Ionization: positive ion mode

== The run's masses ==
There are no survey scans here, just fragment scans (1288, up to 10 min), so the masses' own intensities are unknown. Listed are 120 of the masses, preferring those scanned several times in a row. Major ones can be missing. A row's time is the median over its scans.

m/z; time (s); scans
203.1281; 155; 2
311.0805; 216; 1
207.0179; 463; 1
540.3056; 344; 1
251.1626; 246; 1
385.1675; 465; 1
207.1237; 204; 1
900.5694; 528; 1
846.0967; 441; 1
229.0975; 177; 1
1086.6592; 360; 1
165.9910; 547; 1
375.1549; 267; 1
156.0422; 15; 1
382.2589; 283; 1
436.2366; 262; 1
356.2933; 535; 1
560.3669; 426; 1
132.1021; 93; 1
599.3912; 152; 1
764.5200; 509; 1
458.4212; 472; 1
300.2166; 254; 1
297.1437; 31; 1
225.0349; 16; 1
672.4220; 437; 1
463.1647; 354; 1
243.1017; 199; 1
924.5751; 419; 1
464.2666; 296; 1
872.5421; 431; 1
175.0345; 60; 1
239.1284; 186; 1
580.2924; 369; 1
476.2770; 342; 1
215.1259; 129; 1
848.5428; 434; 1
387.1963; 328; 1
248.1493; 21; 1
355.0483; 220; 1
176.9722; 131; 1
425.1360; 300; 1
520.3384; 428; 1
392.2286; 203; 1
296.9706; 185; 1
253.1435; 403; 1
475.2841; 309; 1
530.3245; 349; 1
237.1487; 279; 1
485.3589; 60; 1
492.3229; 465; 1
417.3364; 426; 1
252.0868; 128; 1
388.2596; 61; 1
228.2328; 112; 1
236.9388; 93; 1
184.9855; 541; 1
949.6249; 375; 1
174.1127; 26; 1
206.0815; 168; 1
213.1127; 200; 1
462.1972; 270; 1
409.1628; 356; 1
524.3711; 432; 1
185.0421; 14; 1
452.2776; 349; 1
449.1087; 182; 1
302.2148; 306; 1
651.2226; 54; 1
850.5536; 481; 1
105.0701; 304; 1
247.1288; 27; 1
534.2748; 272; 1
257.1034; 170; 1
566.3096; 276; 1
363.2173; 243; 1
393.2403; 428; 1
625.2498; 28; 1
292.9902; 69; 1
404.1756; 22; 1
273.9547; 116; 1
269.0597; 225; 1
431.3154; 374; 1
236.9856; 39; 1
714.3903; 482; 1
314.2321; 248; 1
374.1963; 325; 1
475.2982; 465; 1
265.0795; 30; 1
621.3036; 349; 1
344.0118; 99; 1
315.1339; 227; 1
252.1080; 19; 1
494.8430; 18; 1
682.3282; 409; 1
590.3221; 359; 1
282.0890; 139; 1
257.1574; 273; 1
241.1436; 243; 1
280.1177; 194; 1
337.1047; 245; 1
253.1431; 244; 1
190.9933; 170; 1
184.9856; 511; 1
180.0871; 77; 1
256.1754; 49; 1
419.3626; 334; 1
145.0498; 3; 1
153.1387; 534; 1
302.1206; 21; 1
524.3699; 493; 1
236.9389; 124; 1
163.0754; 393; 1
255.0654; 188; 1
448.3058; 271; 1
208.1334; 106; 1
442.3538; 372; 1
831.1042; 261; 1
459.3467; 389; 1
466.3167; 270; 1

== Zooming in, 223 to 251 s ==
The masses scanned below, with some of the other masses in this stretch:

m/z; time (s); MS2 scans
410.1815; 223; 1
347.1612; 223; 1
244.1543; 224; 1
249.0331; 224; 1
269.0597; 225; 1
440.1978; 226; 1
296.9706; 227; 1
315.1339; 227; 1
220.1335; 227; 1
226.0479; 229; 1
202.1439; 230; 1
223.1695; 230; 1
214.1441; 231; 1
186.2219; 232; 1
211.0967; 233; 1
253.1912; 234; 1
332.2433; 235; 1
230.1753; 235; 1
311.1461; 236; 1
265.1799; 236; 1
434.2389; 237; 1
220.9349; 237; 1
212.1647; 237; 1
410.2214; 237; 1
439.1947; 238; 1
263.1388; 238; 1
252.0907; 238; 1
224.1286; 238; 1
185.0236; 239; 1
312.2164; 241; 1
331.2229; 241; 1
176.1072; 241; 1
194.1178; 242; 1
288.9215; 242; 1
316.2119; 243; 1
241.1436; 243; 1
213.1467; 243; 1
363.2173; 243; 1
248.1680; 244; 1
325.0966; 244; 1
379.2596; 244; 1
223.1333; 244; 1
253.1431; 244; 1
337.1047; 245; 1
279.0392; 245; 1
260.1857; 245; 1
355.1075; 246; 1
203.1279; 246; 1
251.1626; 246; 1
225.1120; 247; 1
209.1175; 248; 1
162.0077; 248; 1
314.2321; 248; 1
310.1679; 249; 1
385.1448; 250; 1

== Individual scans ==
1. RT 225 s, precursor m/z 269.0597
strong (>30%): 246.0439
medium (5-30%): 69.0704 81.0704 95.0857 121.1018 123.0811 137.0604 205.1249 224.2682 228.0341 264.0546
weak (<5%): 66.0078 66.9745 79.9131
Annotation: Fragments with one fitting formula: 137.0604 C8H9O2+, 123.0811 C8H11O+, 121.1018 C9H13+, 95.0857 C7H11+, 81.0704 C6H9+, 69.0704 C5H9+. No formula scored well. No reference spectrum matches.

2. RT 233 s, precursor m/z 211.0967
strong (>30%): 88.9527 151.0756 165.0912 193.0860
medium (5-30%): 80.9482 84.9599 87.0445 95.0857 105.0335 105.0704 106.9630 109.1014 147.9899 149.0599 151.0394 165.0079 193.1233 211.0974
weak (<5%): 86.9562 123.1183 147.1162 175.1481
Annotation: Likely formula C11H14O4 ([M+H]+, ion C11H15O4+). Likely class: Phenylpropanoic acids.
Peak formulas, by exact mass:
- 87.0445 C4H7O2+
- 95.0857 C7H11+
- 105.0335 C7H5O+
- 105.0704 C8H9+
- 109.1014 C8H13+
- 149.0599 C9H9O2+
- 151.0394 C8H7O3+
- 151.0756 C9H11O2+
- 165.0912 C10H13O2+
- 193.0860 C11H13O3+
- 211.0974 C11H15O4+ precursor

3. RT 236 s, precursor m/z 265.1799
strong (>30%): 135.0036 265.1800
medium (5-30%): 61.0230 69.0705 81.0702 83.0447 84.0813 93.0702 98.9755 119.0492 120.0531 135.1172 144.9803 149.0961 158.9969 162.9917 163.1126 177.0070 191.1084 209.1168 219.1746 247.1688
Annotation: Precursor loses H2O to 247.1688, CH2O2 to 219.1746, C4H8 to 209.1168. Fragments with one fitting formula: 163.1126 C11H15O+, 135.1172 C10H15+, 93.0702 C7H9+, 84.0813 C5H10N+, 81.0702 C6H9+, 69.0705 C5H9+. Often a marker: 84.0813 (lysine or pipecolate immonium); isomers are possible. No formula scored well. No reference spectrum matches.

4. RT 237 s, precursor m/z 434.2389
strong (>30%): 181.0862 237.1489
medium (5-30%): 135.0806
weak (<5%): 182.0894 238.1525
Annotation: Likely formula C20H32O9 ([M+NH4]+, ion C20H36NO9+).
Peak formulas, by exact mass:
- 135.0806 C9H11O+
- 181.0862 C10H13O3+
- 237.1489 C14H21O3+

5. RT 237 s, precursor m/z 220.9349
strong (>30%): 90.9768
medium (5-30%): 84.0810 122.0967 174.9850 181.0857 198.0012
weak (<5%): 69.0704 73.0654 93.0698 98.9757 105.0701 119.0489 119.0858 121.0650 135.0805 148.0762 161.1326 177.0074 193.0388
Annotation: No formula scored well. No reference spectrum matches.

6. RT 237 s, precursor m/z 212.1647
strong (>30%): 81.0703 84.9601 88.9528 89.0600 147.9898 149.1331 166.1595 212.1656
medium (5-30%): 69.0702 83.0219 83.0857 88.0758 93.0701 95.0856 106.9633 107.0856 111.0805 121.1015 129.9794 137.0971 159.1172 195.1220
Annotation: Ion formula probably C12H22NO2+.
Peak formulas, by exact mass:
- 69.0702 C5H9+
- 81.0703 C6H9+
- 83.0857 C6H11+
- 88.0758 C4H10NO+
- 93.0701 C7H9+
- 95.0856 C7H11+
- 107.0856 C8H11+
- 111.0805 C7H11O+
- 121.1015 C9H13+
- 137.0971 C9H13O+
- 149.1331 C11H17+
- 159.1172 C12H15+
- 166.1595 C11H20N+
- 212.1656 C12H22NO2+ precursor

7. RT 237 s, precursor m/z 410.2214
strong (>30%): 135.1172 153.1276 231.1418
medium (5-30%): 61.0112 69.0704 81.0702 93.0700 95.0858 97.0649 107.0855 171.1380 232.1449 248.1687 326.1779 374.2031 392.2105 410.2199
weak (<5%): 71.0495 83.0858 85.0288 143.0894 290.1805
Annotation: Likely formula C18H35NO7S ([M+H]+, ion C18H36NO7S+).
Peak formulas, by exact mass:
- 61.0112 C2H5S+
- 69.0704 C5H9+
- 81.0702 C6H9+
- 93.0700 C7H9+
- 95.0858 C7H11+
- 97.0649 C6H9O+
- 107.0855 C8H11+
- 135.1172 C10H15+
- 153.1276 C10H17O+
- 171.1380 C10H19O2+
- 231.1418 C12H23O2S+
- 248.1687 C12H26NO2S+
- 326.1779 C17H28NO3S+
- 392.2105 C18H34NO6S+
- 410.2199 C18H36NO7S+ precursor

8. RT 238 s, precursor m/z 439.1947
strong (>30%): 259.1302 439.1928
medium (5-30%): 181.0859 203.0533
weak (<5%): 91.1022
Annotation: Comes out with scan 4, and together they fit one molecule, C20H32O9, as [M+NH4]+ there and [M+Na]+ here. That would make the ion C20H32NaO9+.
Peak formulas, by exact mass:
- 181.0859 C10H13O3+
- 203.0533 C6H12NaO6+
- 259.1302 C14H20NaO3+
- 439.1928 C20H32NaO9+ precursor

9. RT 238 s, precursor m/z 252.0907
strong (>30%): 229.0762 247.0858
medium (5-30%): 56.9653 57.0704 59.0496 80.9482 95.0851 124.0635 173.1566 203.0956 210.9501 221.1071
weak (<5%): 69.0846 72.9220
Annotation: Fragments with one fitting formula: 95.0851 C7H11+, 59.0496 C3H7O+, 57.0704 C4H9+. No formula scored well. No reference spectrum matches.

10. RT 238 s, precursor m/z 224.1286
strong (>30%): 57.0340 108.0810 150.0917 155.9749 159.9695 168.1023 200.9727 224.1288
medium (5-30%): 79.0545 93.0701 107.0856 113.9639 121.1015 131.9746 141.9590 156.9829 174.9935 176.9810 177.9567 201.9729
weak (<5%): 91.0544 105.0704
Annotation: Ion formula probably C12H18NO3+.
Peak formulas, by exact mass:
- 57.0340 C3H5O+
- 79.0545 C6H7+
- 93.0701 C7H9+
- 107.0856 C8H11+
- 108.0810 C7H10N+
- 121.1015 C9H13+
- 150.0917 C9H12NO+
- 168.1023 C9H14NO2+
- 224.1288 C12H18NO3+ precursor

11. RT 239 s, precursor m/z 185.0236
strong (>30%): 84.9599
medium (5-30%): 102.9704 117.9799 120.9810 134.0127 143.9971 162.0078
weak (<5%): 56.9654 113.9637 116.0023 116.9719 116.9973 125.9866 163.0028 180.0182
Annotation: Reads as calcium adduct ion (CaC5H9N2O3+).

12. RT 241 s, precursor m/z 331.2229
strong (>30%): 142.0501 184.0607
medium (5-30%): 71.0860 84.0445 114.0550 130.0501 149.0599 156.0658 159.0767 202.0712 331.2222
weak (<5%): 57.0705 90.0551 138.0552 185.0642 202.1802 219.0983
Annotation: Likely formula C16H30N2O5 ([M+H]+, ion C16H31N2O5+).
Peak formulas, by exact mass:
- 71.0860 C5H11+
- 84.0445 C4H6NO+
- 90.0551 C3H8NO2+
- 114.0550 C5H8NO2+
- 130.0501 C5H8NO3+
- 138.0552 C7H8NO2+
- 142.0501 C6H8NO3+
- 149.0599 C9H9O2+
- 156.0658 C7H10NO3+
- 159.0767 C6H11N2O3+
- 202.0712 C8H12NO5+
- 331.2222 C16H31N2O5+ precursor
Chance of each structure for C16H30N2O5 [M+H]+:
- 10% CCCCC(CC)COC(=O)CCNC(CCC(N)=O)C(=O)O (in silico)
- 3% CCCCCCCCOC(=O)CCNC(CCC(N)=O)C(=O)O (in silico)
- 87% none of these

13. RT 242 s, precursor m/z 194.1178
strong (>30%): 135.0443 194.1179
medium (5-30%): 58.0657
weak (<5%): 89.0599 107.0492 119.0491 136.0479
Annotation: [M]+ of C11H16NO2; best candidate, uncertain: (4-carboxyphenyl)methyl-trimethylazanium, C[N+](C)(C)Cc1ccc(C(=O)O)cc1.
Peak formulas, by exact mass:
- 58.0657 C3H8N+
- 107.0492 C7H7O+
- 135.0443 C8H7O2+
- 194.1179 C11H16NO2+ precursor
Chance of each structure for C11H16NO2 [M]+:
- 58% (4-carboxyphenyl)methyl-trimethylazanium, C[N+](C)(C)Cc1ccc(C(=O)O)cc1
- 6% (3-carboxyphenyl)methyl-trimethylazanium, C[N+](C)(C)Cc1cccc(C(=O)O)c1
- 36% none of these

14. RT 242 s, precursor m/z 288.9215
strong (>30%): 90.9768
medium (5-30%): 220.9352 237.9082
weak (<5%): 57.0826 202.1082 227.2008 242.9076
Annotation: Reads as inorganic or metal-containing ion.

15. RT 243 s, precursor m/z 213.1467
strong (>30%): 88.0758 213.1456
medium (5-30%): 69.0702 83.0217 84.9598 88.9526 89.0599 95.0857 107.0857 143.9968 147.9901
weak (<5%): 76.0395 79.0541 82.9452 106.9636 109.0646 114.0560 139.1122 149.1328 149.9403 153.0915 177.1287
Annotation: Fragments with one fitting formula: 139.1122 C9H15O+, 89.0599 C4H9O2+, 79.0541 C6H7+. Often a marker: 89.0599 (polyethylene glycol unit); isomers are possible. No formula scored well. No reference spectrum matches.

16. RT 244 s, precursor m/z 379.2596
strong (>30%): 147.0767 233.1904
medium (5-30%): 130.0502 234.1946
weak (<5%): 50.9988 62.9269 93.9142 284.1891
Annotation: Candidate ion formulas, none certain: C21H35N2O4+ 0.77. Top candidate: [M+H]+ of C21H34N2O4. Assuming C21H35N2O4+: assigned product ions: 233.1904 C16H25O+, 147.0767 C5H11N2O3+, 130.0502 C5H8NO3+. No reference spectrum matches.

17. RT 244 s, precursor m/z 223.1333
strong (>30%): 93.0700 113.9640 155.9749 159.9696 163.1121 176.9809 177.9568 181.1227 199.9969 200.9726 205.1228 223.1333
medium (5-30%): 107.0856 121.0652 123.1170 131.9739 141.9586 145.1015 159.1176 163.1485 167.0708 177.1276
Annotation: Ion formula C13H19O3+; adduct and structure open.
Peak formulas, by exact mass:
- 93.0700 C7H9+
- 107.0856 C8H11+
- 121.0652 C8H9O+
- 123.1170 C9H15+
- 145.1015 C11H13+
- 159.1176 C12H15+
- 163.1121 C11H15O+
- 167.0708 C9H11O3+
- 177.1276 C12H17O+
- 181.1227 C11H17O2+
- 205.1228 C13H17O2+
- 223.1333 C13H19O3+ precursor
Chance of each structure:
- 23% Mycenolide A, CC(=O)C(C)(O)CCCCCC1C=CC(=O)O1 as [M+H-H2O]+
- 13% (3-oxo-6-pent-4-enylcyclohexen-1-yl) acetate, C=CCCCC1CCC(=O)C=C1OC(C)=O as [M+H]+
- 5% 2-acetyl-4-pent-4-enylcyclohexane-1,3-dione, C=CCCCC1CCC(=O)C(C(C)=O)C1=O as [M+H]+
- 59% none of these

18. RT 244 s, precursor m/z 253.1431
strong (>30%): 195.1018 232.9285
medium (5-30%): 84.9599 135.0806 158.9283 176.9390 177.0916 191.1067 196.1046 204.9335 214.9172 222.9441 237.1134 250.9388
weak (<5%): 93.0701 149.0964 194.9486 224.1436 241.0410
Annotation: Ion formula probably C14H21O4+. This scan alone may not settle the call.
Peak formulas, by exact mass:
- 135.0806 C9H11O+
- 177.0916 C11H13O2+
- 191.1067 C12H15O2+
- 195.1018 C11H15O3+
- 237.1134 C13H17O4+

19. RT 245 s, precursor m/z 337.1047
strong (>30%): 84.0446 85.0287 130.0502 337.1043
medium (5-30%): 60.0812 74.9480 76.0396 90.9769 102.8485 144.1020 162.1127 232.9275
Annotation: Ion formula C18H18NaO5+; adduct and structure open. This ion alone may not settle the call.

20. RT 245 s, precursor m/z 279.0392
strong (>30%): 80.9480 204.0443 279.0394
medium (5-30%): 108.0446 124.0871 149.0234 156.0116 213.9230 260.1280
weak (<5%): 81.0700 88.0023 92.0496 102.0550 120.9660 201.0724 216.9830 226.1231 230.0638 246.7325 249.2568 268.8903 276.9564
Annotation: Fragments with one fitting formula: 124.0871 C6H10N3+, 108.0446 C6H6NO+, 102.0550 C4H8NO2+, 92.0496 C6H6N+. No formula scored well. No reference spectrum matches.

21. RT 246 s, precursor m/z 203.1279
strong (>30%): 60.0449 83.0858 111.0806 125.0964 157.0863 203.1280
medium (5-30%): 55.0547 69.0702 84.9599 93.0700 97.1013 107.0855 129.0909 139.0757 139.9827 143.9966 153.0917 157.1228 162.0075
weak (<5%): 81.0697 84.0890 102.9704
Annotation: Tentatively Sebacic acid, O=C(O)CCCCCCCCC(=O)O or a related isomer (C10H18O4, [M+H]+).
Peak formulas, by exact mass:
- 55.0547 C4H7+
- 69.0702 C5H9+
- 81.0697 C6H9+
- 83.0858 C6H11+
- 93.0700 C7H9+
- 97.1013 C7H13+
- 107.0855 C8H11+
- 111.0806 C7H11O+
- 125.0964 C8H13O+
- 129.0909 C7H13O2+
- 139.0757 C8H11O2+
- 153.0917 C9H13O2+
- 157.0863 C8H13O3+
- 157.1228 C9H17O2+
- 203.1280 C10H19O4+ precursor

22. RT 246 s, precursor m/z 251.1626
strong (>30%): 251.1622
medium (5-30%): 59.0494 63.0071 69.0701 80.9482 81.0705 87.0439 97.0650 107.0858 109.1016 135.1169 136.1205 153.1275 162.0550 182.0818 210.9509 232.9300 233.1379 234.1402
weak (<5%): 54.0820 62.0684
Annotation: Ion formula probably C13H24NaO3+. This ion alone may not settle the call.
Peak formulas, by exact mass:
- 59.0494 C3H7O+
- 63.0071 CH3O3+
- 69.0701 C5H9+
- 81.0705 C6H9+
- 87.0439 C4H7O2+
- 97.0650 C6H9O+
- 107.0858 C8H11+
- 109.1016 C8H13+
- 135.1169 C10H15+
- 153.1275 C10H17O+
- 251.1622 C13H24NaO3+ precursor

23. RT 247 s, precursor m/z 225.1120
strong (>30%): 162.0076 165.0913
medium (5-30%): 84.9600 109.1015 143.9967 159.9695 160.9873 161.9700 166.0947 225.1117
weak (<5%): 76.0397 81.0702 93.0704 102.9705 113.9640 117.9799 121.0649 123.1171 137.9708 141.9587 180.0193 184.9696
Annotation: Ion formula probably C12H17O4+. Possibly formed in the source.
Peak formulas, by exact mass:
- 109.1015 C8H13+
- 165.0913 C10H13O2+
- 225.1117 C12H17O4+ precursor

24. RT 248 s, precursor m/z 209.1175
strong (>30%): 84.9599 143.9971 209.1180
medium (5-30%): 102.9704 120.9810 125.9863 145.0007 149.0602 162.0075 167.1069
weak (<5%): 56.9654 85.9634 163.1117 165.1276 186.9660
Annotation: Ion formula probably C12H17O3+. This spectrum alone may not be enough to confirm it. Much of the strong signal is not assigned to this ion.

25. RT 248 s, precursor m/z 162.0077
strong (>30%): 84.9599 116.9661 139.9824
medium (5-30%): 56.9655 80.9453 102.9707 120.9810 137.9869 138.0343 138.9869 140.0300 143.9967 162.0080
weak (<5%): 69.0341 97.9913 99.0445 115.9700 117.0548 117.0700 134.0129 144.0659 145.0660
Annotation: Reads as inorganic or metal-containing ion.

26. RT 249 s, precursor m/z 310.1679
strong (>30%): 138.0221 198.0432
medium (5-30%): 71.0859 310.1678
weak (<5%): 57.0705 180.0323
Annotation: Candidate ion formulas, none certain: C13H28NO5S+ 0.79; C16H25ClN3O+ 0.15. Top candidate: [M+H]+ of C13H27NO5S. Assuming C13H28NO5S+: fragment formulas: 198.0432 C5H12NO5S+, 138.0221 C3H8NO3S+, 71.0859 C5H11+. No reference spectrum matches.

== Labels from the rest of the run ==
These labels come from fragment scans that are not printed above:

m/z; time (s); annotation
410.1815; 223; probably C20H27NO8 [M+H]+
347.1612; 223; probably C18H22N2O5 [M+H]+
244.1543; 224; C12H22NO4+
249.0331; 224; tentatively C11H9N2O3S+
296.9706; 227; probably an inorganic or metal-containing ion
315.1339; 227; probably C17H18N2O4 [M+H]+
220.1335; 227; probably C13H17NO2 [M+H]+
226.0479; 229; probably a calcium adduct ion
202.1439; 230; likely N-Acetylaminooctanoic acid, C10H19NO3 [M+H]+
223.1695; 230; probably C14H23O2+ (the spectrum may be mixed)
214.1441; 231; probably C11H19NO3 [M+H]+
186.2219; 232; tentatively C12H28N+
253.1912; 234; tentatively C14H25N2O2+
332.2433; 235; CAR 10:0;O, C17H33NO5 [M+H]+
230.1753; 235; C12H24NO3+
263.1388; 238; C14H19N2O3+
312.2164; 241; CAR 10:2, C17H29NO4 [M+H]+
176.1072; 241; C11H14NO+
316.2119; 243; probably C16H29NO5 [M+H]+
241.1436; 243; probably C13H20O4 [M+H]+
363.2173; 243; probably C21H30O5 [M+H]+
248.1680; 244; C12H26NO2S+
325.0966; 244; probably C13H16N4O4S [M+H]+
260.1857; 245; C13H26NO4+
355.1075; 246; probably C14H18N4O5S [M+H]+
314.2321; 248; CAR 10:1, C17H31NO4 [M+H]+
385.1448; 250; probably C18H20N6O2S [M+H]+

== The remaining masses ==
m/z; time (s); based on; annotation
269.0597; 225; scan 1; not assigned
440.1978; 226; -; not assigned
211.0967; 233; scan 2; probably C11H14O4 [M+H]+
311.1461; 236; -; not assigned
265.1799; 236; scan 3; not assigned
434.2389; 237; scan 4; probably C20H32O9 [M+NH4]+
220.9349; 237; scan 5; not assigned
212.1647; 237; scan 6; tentatively C12H22NO2+
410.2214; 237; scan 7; probably C18H35NO7S [M+H]+
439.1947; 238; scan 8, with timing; probably [M+Na]+ of the molecule that gives 434.2389 (C20H32O9)
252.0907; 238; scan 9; not assigned
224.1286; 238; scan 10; tentatively C12H18NO3+
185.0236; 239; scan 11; probably a calcium adduct ion
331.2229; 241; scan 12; probably C16H30N2O5 [M+H]+
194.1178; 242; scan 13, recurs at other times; tentatively (4-carboxyphenyl)methyl-trimethylazanium, C11H16NO2 [M]+, usually a lab contaminant (perhaps background, or a peak's tail)
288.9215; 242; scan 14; probably an inorganic or metal-containing ion
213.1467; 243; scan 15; not assigned
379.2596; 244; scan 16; not assigned
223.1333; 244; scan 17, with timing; probably [M+H-H2O]+ of the molecule that gives 241.1436 (C13H20O4)
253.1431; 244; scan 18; tentatively C14H21O4+
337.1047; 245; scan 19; probably C18H18NaO5+
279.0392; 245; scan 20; not assigned
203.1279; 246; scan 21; tentatively Sebacic acid or an isomer, C10H18O4 [M+H]+
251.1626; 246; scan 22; tentatively C13H24NaO3+
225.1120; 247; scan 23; tentatively C12H17O4+
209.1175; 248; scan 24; tentatively C12H17O3+ (the spectrum may be mixed)
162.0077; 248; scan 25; probably an inorganic or metal-containing ion
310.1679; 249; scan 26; not assigned

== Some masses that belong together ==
- At 237 s, 2 masses probably come from one molecule, C20H32O9: 434.2389 [M+NH4]+ and 439.1947 [M+Na]+.
- At 243 s, 2 masses probably come from one molecule, C13H20O4: 241.1436 [M+H]+ and 223.1333 [M+H-H2O]+.